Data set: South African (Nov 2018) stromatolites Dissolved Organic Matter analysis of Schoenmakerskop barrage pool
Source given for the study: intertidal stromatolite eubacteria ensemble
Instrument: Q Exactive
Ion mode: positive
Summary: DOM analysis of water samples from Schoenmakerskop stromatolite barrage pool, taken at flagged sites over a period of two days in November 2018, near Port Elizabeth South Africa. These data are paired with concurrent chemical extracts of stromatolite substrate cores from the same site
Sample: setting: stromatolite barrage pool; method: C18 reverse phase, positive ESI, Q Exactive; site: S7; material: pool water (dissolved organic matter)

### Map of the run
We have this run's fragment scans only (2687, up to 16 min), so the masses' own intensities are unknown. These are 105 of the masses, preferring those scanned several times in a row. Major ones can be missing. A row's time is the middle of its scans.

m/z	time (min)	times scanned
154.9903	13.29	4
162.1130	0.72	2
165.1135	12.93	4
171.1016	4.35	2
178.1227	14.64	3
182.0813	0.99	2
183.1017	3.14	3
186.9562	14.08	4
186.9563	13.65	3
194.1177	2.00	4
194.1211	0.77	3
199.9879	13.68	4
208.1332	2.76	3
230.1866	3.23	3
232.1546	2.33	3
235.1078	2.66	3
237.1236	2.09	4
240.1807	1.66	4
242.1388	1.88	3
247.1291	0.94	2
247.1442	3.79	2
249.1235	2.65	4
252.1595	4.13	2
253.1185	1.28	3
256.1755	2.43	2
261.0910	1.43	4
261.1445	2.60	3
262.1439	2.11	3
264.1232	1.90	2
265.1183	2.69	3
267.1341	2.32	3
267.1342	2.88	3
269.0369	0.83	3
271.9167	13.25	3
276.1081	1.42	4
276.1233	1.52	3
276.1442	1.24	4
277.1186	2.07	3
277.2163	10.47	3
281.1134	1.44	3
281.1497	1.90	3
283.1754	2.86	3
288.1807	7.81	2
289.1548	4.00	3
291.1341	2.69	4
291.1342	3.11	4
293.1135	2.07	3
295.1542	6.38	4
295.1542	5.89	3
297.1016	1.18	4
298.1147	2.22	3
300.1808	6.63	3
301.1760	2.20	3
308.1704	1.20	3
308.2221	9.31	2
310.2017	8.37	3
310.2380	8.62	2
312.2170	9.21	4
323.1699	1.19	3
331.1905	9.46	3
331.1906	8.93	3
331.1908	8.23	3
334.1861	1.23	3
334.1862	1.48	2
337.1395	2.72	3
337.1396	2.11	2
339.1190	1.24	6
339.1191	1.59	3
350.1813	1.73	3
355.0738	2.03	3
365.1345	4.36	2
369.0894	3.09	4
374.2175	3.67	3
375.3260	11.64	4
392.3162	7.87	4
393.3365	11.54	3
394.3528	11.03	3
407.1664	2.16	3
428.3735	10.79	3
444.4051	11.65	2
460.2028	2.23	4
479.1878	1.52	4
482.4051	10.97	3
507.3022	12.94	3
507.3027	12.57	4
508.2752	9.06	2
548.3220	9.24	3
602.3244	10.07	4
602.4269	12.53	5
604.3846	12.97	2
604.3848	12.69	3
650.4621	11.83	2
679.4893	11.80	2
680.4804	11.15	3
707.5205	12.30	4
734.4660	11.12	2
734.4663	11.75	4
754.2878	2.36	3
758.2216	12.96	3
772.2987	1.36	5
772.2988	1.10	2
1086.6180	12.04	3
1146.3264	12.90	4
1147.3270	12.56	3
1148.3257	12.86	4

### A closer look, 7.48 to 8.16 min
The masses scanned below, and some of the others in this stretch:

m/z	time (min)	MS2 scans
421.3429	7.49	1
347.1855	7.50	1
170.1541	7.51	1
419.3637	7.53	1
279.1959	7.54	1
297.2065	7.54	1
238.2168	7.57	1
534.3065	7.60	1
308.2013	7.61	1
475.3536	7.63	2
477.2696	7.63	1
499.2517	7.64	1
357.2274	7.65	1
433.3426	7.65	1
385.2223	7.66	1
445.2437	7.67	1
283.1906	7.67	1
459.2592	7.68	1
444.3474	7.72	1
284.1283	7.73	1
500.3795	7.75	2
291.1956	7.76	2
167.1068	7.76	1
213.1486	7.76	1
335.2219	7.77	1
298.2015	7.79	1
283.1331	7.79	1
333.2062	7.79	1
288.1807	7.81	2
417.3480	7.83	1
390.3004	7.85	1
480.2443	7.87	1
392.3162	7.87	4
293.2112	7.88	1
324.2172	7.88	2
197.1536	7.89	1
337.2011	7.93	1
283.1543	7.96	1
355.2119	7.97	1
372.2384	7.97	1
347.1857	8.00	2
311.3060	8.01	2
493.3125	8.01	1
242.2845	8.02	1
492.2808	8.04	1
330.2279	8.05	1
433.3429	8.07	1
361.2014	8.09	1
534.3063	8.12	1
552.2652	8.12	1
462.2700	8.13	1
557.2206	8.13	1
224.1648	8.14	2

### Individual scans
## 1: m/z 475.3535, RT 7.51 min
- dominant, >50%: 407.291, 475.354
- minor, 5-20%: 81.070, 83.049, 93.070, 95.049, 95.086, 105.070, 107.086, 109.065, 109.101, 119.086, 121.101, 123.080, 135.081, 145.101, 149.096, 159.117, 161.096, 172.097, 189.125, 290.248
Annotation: Ranked ion formulas (unconfirmed): C28H47N2O4+ 0.85. Top candidate: [M+H]+ of C28H46N2O4. If C28H47N2O4+: fragment formulas: 407.291 C23H39N2O4+, 290.248 C19H32NO+, 172.097 C8H14NO3+, 161.096 C11H13O+, 159.117 C12H15+, 149.096 C10H13O+, 119.086 C9H11+, 109.101 C8H13+, 109.065 C7H9O+, 107.086 C8H11+, 105.070 C8H9+, 95.086 C7H11+, 95.049 C6H7O+, 93.070 C7H9+, 83.049 C5H7O+, 81.070 C6H9+. Precursor loses C5H8 to 407.291.

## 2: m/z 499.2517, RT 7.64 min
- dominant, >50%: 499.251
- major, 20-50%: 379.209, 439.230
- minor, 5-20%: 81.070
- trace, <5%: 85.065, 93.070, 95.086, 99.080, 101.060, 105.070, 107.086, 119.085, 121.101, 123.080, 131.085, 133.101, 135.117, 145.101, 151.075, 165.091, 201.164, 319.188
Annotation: Ion C23H40NaO10+, likely [M+Na]+ of C23H40O10; structure open. This ion alone may not settle the call.
Annotated peaks:
  m/z 81.070 C6H9+
  m/z 85.065 C5H9O+
  m/z 93.070 C7H9+
  m/z 95.086 C7H11+
  m/z 99.080 C6H11O+
  m/z 101.060 C5H9O2+
  m/z 105.070 C8H9+
  m/z 107.086 C8H11+
  m/z 119.085 C9H11+
  m/z 131.085 C10H11+
  m/z 135.117 C10H15+
  m/z 151.075 C9H11O2+
  m/z 165.091 C10H13O2+
  m/z 201.164 C15H21+
  m/z 319.188 C17H28NaO4+ loss of C6H12O6
  m/z 379.209 C19H32NaO6+ loss of C4H8O4
  m/z 439.230 C21H36NaO8+ loss of C2H4O2
  m/z 499.251 C23H40NaO10+ precursor

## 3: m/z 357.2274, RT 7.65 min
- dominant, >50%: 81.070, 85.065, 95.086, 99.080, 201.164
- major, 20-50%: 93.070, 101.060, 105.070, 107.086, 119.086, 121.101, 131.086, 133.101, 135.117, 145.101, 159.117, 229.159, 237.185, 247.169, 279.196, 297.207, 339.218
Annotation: Ion formula C19H33O6+; adduct and structure open.
Annotated peaks:
  m/z 81.070 C6H9+
  m/z 85.065 C5H9O+
  m/z 93.070 C7H9+
  m/z 95.086 C7H11+
  m/z 99.080 C6H11O+
  m/z 101.060 C5H9O2+
  m/z 105.070 C8H9+
  m/z 107.086 C8H11+
  m/z 119.086 C9H11+
  m/z 131.086 C10H11+
  m/z 135.117 C10H15+
  m/z 159.117 C12H15+
  m/z 229.159 C16H21O+
  m/z 237.185 C15H25O2+ loss of C4H8O4
  m/z 247.169 C16H23O2+
  m/z 279.196 C17H27O3+ loss of C2H6O3
  m/z 297.207 C17H29O4+ loss of C2H4O2

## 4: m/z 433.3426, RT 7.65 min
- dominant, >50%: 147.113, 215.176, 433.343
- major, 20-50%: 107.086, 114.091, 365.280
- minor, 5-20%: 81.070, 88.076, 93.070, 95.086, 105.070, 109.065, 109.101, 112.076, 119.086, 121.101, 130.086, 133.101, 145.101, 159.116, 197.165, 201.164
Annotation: Ion formula C26H45N2O3+; adduct and structure open. This ion alone may not settle the call.
Annotated peaks:
  m/z 81.070 C6H9+
  m/z 88.076 C4H10NO+
  m/z 93.070 C7H9+
  m/z 95.086 C7H11+
  m/z 105.070 C8H9+
  m/z 107.086 C8H11+
  m/z 109.065 C7H9O+
  m/z 109.101 C8H13+
  m/z 112.076 C6H10NO+
  m/z 114.091 C6H12NO+
  m/z 119.086 C9H11+
  m/z 130.086 C6H12NO2+
  m/z 147.113 C6H15N2O2+
  m/z 159.116 C12H15+
  m/z 197.165 C11H21N2O+
  m/z 201.164 C15H21+
  m/z 215.176 C11H23N2O2+
  m/z 365.280 C21H37N2O3+ loss of C5H8
  m/z 433.343 C26H45N2O3+ precursor

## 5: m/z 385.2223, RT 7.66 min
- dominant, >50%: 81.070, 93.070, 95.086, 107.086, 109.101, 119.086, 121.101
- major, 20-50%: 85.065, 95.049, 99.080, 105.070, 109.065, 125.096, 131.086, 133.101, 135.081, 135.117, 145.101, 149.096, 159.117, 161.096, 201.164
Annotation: Ion formula C20H33O7+; adduct and structure open.
Annotated peaks:
  m/z 81.070 C6H9+
  m/z 85.065 C5H9O+
  m/z 93.070 C7H9+
  m/z 95.049 C6H7O+
  m/z 95.086 C7H11+
  m/z 99.080 C6H11O+
  m/z 105.070 C8H9+
  m/z 107.086 C8H11+
  m/z 109.065 C7H9O+
  m/z 109.101 C8H13+
  m/z 119.086 C9H11+
  m/z 125.096 C8H13O+
  m/z 131.086 C10H11+
  m/z 135.117 C10H15+
  m/z 149.096 C10H13O+
  m/z 159.117 C12H15+
  m/z 161.096 C11H13O+
  m/z 201.164 C15H21+ loss of C5H12O7

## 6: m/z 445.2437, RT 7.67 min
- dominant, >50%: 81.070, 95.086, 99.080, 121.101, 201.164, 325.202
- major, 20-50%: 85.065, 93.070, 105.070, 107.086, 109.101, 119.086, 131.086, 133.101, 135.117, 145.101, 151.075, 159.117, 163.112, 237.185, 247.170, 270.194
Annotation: Ion C22H37O9+, likely [M+H]+ of C22H36O9; structure open.
Annotated peaks:
  m/z 81.070 C6H9+
  m/z 85.065 C5H9O+
  m/z 93.070 C7H9+
  m/z 95.086 C7H11+
  m/z 99.080 C6H11O+
  m/z 105.070 C8H9+
  m/z 107.086 C8H11+
  m/z 109.101 C8H13+
  m/z 119.086 C9H11+
  m/z 131.086 C10H11+
  m/z 135.117 C10H15+
  m/z 151.075 C9H11O2+
  m/z 159.117 C12H15+
  m/z 163.112 C11H15O+
  m/z 201.164 C15H21+
  m/z 237.185 C15H25O2+
  m/z 247.170 C16H23O2+ loss of C6H14O7
  m/z 325.202 C18H29O5+ loss of C4H8O4

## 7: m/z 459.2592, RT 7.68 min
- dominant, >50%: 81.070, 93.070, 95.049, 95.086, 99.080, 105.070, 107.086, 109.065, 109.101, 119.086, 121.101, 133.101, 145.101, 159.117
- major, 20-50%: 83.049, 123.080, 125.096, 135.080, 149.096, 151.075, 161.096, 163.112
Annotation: Ion formula probably C23H39O9+.
Annotated peaks:
  m/z 81.070 C6H9+
  m/z 83.049 C5H7O+
  m/z 93.070 C7H9+
  m/z 95.049 C6H7O+
  m/z 95.086 C7H11+
  m/z 99.080 C6H11O+
  m/z 105.070 C8H9+
  m/z 107.086 C8H11+
  m/z 109.065 C7H9O+
  m/z 109.101 C8H13+
  m/z 119.086 C9H11+
  m/z 125.096 C8H13O+
  m/z 149.096 C10H13O+
  m/z 151.075 C9H11O2+
  m/z 159.117 C12H15+
  m/z 161.096 C11H13O+
  m/z 163.112 C11H15O+

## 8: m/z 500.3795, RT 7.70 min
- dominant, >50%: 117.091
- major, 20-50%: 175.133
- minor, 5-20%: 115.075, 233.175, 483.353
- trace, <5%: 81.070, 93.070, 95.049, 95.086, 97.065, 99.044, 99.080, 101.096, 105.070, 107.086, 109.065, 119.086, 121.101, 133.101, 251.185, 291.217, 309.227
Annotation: [M+NH4]+ of C24H50O9, probably PPG (8), CC(O)COC(C)COC(C)COC(C)COC(C)COC(C)COC(C)COC(C)CO.
Possible structures for C24H50O9 [M+NH4]+ (probability):
  PPG (8), CC(O)COC(C)COC(C)COC(C)COC(C)COC(C)COC(C)COC(C)CO: 74%
  OCCCOCCCOCCCOCCCOCCCOCCCOCCCOCCCO: 5%
  CC(O)COC(C)COC(C)COC(C)COCC(C)OCC(C)OCC(C)OCC(C)O: 4%
  none of these: 17%
Annotated peaks:
  m/z 99.080 C6H11O+
  m/z 115.075 C6H11O2+
  m/z 117.091 C6H13O2+
  m/z 175.133 C9H19O3+
  m/z 233.175 C12H25O4+
  m/z 483.353 C24H51O9+ loss of NH3

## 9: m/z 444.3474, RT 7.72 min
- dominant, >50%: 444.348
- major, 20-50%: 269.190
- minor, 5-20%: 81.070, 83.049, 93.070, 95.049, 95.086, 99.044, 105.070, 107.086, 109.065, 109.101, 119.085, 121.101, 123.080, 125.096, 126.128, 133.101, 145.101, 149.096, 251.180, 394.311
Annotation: Ion C28H46NO3+, likely [M+H]+ of C28H45NO3; structure open. Likely class: Steroids and steroid derivatives.
Annotated peaks:
  m/z 81.070 C6H9+
  m/z 83.049 C5H7O+
  m/z 93.070 C7H9+
  m/z 95.049 C6H7O+
  m/z 95.086 C7H11+
  m/z 99.044 C5H7O2+
  m/z 105.070 C8H9+
  m/z 107.086 C8H11+
  m/z 109.065 C7H9O+
  m/z 109.101 C8H13+
  m/z 119.085 C9H11+
  m/z 125.096 C8H13O+
  m/z 126.128 C8H16N+
  m/z 149.096 C10H13O+
  m/z 269.190 C19H25O+ loss of C9H21NO2
  m/z 394.311 C27H40NO+
  m/z 444.348 C28H46NO3+ precursor

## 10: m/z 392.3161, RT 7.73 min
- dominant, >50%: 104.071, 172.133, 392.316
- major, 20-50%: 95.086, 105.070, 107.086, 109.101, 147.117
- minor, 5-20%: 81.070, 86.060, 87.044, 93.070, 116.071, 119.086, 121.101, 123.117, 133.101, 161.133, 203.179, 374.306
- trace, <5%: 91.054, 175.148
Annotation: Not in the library, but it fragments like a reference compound (CC(NCCCC(=O)O)C1CCC2C3CCC4CC(O)CCC4(C)C3CCC12C) offset by -14.0157 = -CH2. Ion C24H42NO3+, neutral C24H41NO3. The link is tentative.
Annotated peaks:
  m/z 81.070 C6H9+
  m/z 86.060 C4H8NO+
  m/z 87.044 C4H7O2+
  m/z 91.054 C7H7+
  m/z 93.070 C7H9+
  m/z 95.086 C7H11+
  m/z 104.071 C4H10NO2+
  m/z 105.070 C8H9+
  m/z 107.086 C8H11+
  m/z 109.101 C8H13+
  m/z 119.086 C9H11+
  m/z 123.117 C9H15+
  m/z 147.117 C11H15+
  m/z 161.133 C12H17+
  m/z 175.148 C13H19+
  m/z 203.179 C15H23+ loss of C9H19NO3
  m/z 392.316 C24H42NO3+ precursor

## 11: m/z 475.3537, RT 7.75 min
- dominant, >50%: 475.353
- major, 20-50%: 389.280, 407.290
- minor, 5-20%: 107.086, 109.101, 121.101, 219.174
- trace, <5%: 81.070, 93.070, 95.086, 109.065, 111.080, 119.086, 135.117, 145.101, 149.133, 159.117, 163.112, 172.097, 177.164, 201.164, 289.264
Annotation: Ranked ion formulas (unconfirmed): C28H47N2O4+ 0.79. Top candidate: [M+H]+ of C28H46N2O4. If C28H47N2O4+: assigned product ions: 407.290 C23H39N2O4+, 389.280 C23H37N2O3+, 289.264 C19H33N2+, 219.174 C15H23O+, 201.164 C15H21+, 177.164 C13H21+, 172.097 C8H14NO3+, 163.112 C11H15O+, 159.117 C12H15+, 149.133 C11H17+, 135.117 C10H15+, 119.086 C9H11+, 111.080 C7H11O+, 109.101 C8H13+, 109.065 C7H9O+, 107.086 C8H11+, 95.086 C7H11+, 93.070 C7H9+, 81.070 C6H9+. Precursor loses C5H8 to 407.290.

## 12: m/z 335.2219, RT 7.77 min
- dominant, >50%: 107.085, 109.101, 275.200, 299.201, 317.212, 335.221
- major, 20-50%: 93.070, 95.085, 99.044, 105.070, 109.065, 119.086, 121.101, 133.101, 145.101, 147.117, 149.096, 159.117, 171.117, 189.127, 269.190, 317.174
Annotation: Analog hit: Dihydroartemisinin | CC1CCC2C(C)C(O)OC3OC4(C)CCC1C32OO4 | [M+H-H2O]+ | delta +68.0626 | +C5H8. That gives C20H31O4+. The scaffold is a hypothesis.
Annotated peaks:
  m/z 93.070 C7H9+
  m/z 95.085 C7H11+
  m/z 105.070 C8H9+
  m/z 107.085 C8H11+
  m/z 109.065 C7H9O+
  m/z 119.086 C9H11+
  m/z 147.117 C11H15+ loss of C9H16O4
  m/z 149.096 C10H13O+ loss of C10H18O3
  m/z 159.117 C12H15+ loss of C8H16O4
  m/z 171.117 C13H15+ loss of C7H16O4
  m/z 189.127 C13H17O+ loss of C7H14O3
  m/z 275.200 C18H27O2+ loss of C2H4O2
  m/z 299.201 C20H27O2+ loss of 2 H2O
  m/z 317.212 C20H29O3+ loss of H2O
  m/z 335.221 C20H31O4+ precursor

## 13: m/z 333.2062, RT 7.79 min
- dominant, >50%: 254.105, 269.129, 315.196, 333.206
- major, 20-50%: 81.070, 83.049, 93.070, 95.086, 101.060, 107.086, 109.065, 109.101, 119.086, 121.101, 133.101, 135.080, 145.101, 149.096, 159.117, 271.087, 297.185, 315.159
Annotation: Ion formula C20H29O4+; adduct and structure open.
Annotated peaks:
  m/z 81.070 C6H9+
  m/z 83.049 C5H7O+
  m/z 93.070 C7H9+
  m/z 95.086 C7H11+
  m/z 101.060 C5H9O2+
  m/z 107.086 C8H11+
  m/z 109.065 C7H9O+
  m/z 109.101 C8H13+
  m/z 119.086 C9H11+
  m/z 149.096 C10H13O+ loss of C10H16O3
  m/z 159.117 C12H15+ loss of C8H14O4
  m/z 297.185 C20H25O2+ loss of 2 H2O
  m/z 315.196 C20H27O3+ loss of H2O
  m/z 333.206 C20H29O4+ precursor

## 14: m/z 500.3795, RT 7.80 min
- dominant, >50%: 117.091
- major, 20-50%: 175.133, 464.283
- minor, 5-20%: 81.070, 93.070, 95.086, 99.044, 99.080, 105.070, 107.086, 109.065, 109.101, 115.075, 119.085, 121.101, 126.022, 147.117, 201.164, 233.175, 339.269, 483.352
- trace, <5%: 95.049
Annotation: Likely PPG (8), CC(O)COC(C)COC(C)COC(C)COC(C)COC(C)COC(C)COC(C)CO or a close isomer (C24H50O9, [M+NH4]+).
Possible structures for C24H50O9 [M+NH4]+ (probability):
  PPG (8), CC(O)COC(C)COC(C)COC(C)COC(C)COC(C)COC(C)COC(C)CO: 21%
  none of these: 79%
Annotated peaks:
  m/z 81.070 C6H9+
  m/z 93.070 C7H9+
  m/z 95.049 C6H7O+
  m/z 95.086 C7H11+
  m/z 99.044 C5H7O2+
  m/z 99.080 C6H11O+
  m/z 105.070 C8H9+
  m/z 107.086 C8H11+
  m/z 109.065 C7H9O+
  m/z 109.101 C8H13+
  m/z 115.075 C6H11O2+
  m/z 117.091 C6H13O2+
  m/z 119.085 C9H11+
  m/z 147.117 C11H15+
  m/z 175.133 C9H19O3+
  m/z 201.164 C15H21+
  m/z 233.175 C12H25O4+
  m/z 483.352 C24H51O9+ loss of NH3

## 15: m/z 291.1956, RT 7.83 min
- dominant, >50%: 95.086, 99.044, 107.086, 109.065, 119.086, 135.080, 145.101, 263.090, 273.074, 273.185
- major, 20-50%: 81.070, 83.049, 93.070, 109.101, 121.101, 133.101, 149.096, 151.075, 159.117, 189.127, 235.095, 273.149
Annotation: Ion formula C18H27O3+; adduct and structure open.
Annotated peaks:
  m/z 81.070 C6H9+
  m/z 83.049 C5H7O+
  m/z 93.070 C7H9+ loss of C11H18O3
  m/z 95.086 C7H11+ loss of C11H16O3
  m/z 99.044 C5H7O2+ loss of C13H20O
  m/z 107.086 C8H11+ loss of C10H16O3
  m/z 109.065 C7H9O+ loss of C11H18O2
  m/z 109.101 C8H13+ loss of C10H14O3
  m/z 119.086 C9H11+ loss of C9H16O3
  m/z 149.096 C10H13O+ loss of C8H14O2
  m/z 151.075 C9H11O2+ loss of C9H16O
  m/z 159.117 C12H15+ loss of C6H12O3
  m/z 189.127 C13H17O+ loss of C5H10O2
  m/z 273.185 C18H25O2+ loss of H2O

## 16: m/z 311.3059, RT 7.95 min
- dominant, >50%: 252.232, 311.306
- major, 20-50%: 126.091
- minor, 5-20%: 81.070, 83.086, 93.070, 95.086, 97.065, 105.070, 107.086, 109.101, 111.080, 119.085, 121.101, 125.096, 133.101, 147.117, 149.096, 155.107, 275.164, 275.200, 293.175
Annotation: Ion formula probably C19H39N2O+.
Annotated peaks:
  m/z 81.070 C6H9+
  m/z 83.086 C6H11+
  m/z 93.070 C7H9+
  m/z 95.086 C7H11+
  m/z 97.065 C6H9O+
  m/z 105.070 C8H9+
  m/z 107.086 C8H11+
  m/z 109.101 C8H13+
  m/z 111.080 C7H11O+
  m/z 119.085 C9H11+
  m/z 125.096 C8H13O+ loss of C11H26N2
  m/z 126.091 C7H12NO+ loss of C12H27N
  m/z 147.117 C11H15+
  m/z 149.096 C10H13O+
  m/z 252.232 C16H30NO+ loss of C3H9N
  m/z 311.306 C19H39N2O+ precursor

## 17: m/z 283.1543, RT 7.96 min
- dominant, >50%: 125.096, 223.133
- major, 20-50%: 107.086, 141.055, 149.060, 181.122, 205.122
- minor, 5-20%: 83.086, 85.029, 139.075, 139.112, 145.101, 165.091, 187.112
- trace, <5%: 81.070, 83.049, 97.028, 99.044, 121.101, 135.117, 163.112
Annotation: Ion C15H23O5+, likely [M+H]+ of C15H22O5; structure open.
Annotated peaks:
  m/z 83.086 C6H11+
  m/z 85.029 C4H5O2+ loss of C11H18O3
  m/z 107.086 C8H11+ loss of C7H12O5
  m/z 125.096 C8H13O+ loss of C7H10O4
  m/z 139.075 C8H11O2+ loss of C7H12O3
  m/z 139.112 C9H15O+ loss of C6H8O4
  m/z 141.055 C7H9O3+ loss of C8H14O2
  m/z 149.060 C9H9O2+ loss of C6H14O3
  m/z 165.091 C10H13O2+ loss of C5H10O3
  m/z 181.122 C11H17O2+ loss of C4H6O3
  m/z 187.112 C13H15O+
  m/z 205.122 C13H17O2+ loss of C2H6O3
  m/z 223.133 C13H19O3+ loss of C2H4O2

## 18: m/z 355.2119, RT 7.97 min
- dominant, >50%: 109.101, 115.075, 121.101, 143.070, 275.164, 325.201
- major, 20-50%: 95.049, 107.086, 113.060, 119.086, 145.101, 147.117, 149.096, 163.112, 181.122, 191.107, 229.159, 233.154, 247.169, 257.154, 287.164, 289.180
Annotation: Ion formula C19H31O6+; adduct and structure open.
Annotated peaks:
  m/z 95.049 C6H7O+
  m/z 107.086 C8H11+
  m/z 109.101 C8H13+
  m/z 113.060 C6H9O2+
  m/z 115.075 C6H11O2+
  m/z 119.086 C9H11+
  m/z 143.070 C7H11O3+
  m/z 147.117 C11H15+
  m/z 149.096 C10H13O+
  m/z 163.112 C11H15O+ loss of C8H16O5
  m/z 181.122 C11H17O2+ loss of C8H14O4
  m/z 191.107 C12H15O2+ loss of C7H16O4
  m/z 229.159 C16H21O+
  m/z 233.154 C15H21O2+ loss of C4H10O4
  m/z 247.169 C16H23O2+ loss of C3H8O4
  m/z 257.154 C17H21O2+
  m/z 275.164 C17H23O3+
  m/z 287.164 C18H23O3+
  m/z 289.180 C18H25O3+
  m/z 325.201 C18H29O5+ loss of CH2O

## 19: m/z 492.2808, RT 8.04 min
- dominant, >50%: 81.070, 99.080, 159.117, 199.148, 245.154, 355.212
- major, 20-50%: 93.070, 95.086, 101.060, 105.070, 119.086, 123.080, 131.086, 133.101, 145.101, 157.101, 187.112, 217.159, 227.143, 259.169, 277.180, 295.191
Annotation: Ion C23H42NO10+, likely [M+NH4]+ of C23H38O10; structure open.
Annotated peaks:
  m/z 81.070 C6H9+
  m/z 93.070 C7H9+
  m/z 95.086 C7H11+
  m/z 99.080 C6H11O+
  m/z 101.060 C5H9O2+
  m/z 105.070 C8H9+
  m/z 119.086 C9H11+
  m/z 131.086 C10H11+
  m/z 157.101 C12H13+
  m/z 159.117 C12H15+
  m/z 187.112 C13H15O+
  m/z 199.148 C15H19+
  m/z 217.159 C15H21O+
  m/z 227.143 C16H19O+
  m/z 245.154 C16H21O2+
  m/z 259.169 C17H23O2+
  m/z 295.191 C17H27O4+ loss of C6H15NO6
  m/z 355.212 C19H31O6+ loss of C4H11NO4

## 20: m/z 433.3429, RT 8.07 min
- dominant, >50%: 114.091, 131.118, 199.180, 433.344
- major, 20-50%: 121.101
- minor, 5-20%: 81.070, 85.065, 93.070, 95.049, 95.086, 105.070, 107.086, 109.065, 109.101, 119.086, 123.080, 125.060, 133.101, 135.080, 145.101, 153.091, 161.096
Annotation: Ion formula C26H45N2O3+; adduct and structure open. This ion alone may not settle the call.
Annotated peaks:
  m/z 81.070 C6H9+
  m/z 85.065 C5H9O+
  m/z 93.070 C7H9+
  m/z 95.049 C6H7O+
  m/z 95.086 C7H11+
  m/z 105.070 C8H9+
  m/z 107.086 C8H11+
  m/z 109.065 C7H9O+
  m/z 109.101 C8H13+
  m/z 114.091 C6H12NO+
  m/z 119.086 C9H11+
  m/z 125.060 C7H9O2+
  m/z 131.118 C6H15N2O+
  m/z 153.091 C9H13O2+
  m/z 161.096 C11H13O+
  m/z 199.180 C11H23N2O+
  m/z 433.344 C26H45N2O3+ precursor

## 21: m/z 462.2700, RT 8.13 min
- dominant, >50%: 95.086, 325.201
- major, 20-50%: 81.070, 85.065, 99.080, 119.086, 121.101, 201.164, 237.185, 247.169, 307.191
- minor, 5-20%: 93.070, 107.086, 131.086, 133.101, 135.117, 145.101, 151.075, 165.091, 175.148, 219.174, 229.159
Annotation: Ion C22H40NO9+, likely [M+NH4]+ of C22H36O9; structure open.
Annotated peaks:
  m/z 81.070 C6H9+
  m/z 85.065 C5H9O+
  m/z 93.070 C7H9+
  m/z 95.086 C7H11+
  m/z 99.080 C6H11O+
  m/z 107.086 C8H11+
  m/z 119.086 C9H11+
  m/z 131.086 C10H11+
  m/z 135.117 C10H15+
  m/z 151.075 C9H11O2+
  m/z 165.091 C10H13O2+
  m/z 175.148 C13H19+
  m/z 201.164 C15H21+
  m/z 219.174 C15H23O+
  m/z 229.159 C16H21O+
  m/z 237.185 C15H25O2+
  m/z 247.169 C16H23O2+
  m/z 325.201 C18H29O5+ loss of C4H11NO4

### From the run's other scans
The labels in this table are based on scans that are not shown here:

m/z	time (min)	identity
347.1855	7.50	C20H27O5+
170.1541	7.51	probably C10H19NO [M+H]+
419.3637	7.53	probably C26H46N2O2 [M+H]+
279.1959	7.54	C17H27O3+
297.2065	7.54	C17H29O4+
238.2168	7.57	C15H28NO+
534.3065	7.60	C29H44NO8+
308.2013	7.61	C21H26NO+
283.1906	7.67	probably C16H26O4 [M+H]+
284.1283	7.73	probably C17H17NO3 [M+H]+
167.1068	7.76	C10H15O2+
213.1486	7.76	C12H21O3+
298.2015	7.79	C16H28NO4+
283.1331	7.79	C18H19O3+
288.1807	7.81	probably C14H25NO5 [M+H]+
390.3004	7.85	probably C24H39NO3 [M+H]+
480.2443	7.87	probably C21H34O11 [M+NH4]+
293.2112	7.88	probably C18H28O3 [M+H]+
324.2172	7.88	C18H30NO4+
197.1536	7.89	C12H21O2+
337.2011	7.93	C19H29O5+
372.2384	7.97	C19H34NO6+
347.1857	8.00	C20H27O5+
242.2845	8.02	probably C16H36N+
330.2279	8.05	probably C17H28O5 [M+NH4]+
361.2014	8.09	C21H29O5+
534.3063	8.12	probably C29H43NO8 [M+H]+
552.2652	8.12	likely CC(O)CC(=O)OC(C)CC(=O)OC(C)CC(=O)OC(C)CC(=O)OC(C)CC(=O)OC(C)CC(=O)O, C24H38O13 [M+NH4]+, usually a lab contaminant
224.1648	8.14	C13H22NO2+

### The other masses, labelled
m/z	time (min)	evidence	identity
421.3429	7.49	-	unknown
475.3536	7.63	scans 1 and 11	unknown
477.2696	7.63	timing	probably [M+H]+ of the molecule that gives 499.2517 (C23H40O10)
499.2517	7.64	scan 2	probably C23H40O10 [M+Na]+
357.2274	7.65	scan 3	C19H33O6+
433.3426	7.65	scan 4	probably C26H45N2O3+
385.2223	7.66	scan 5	C20H33O7+
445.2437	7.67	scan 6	probably C22H36O9 [M+H]+
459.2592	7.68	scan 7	tentatively C23H39O9+
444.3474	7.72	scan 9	probably C28H45NO3 [M+H]+
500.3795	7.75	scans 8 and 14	likely PPG (8), C24H50O9 [M+NH4]+, usually a lab contaminant
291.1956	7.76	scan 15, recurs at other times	C18H27O3+ (perhaps background, or a peak's tail)
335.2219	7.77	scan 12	C20H31O4+
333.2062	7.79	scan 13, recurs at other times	C20H29O4+ (perhaps background, or a peak's tail)
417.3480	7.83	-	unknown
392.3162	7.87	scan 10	C24H42NO3+
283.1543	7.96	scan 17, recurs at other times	probably C15H22O5 [M+H]+ (perhaps background, or a peak's tail)
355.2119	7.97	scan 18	C19H31O6+
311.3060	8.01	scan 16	tentatively C19H39N2O+
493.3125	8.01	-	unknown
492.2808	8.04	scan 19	probably C23H38O10 [M+NH4]+
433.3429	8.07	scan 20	probably C26H45N2O3+
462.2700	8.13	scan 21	probably C22H36O9 [M+NH4]+
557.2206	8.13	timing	probably [M+Na]+ of the molecule that gives 552.2652 (C24H38O13), usually a lab contaminant

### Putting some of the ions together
- At 7.64 min, 2 masses probably come from one molecule, C23H40O10: 499.2517 [M+Na]+ and 477.2696 [M+H]+.
- At 8.12 min, 2 masses probably come from one molecule, likely CC(O)CC(=O)OC(C)CC(=O)OC(C)CC(=O)OC(C)CC(=O)OC(C)CC(=O)OC(C)CC(=O)O (C24H38O13), usually a lab contaminant: 552.2652 [M+NH4]+ and 557.2206 [M+Na]+.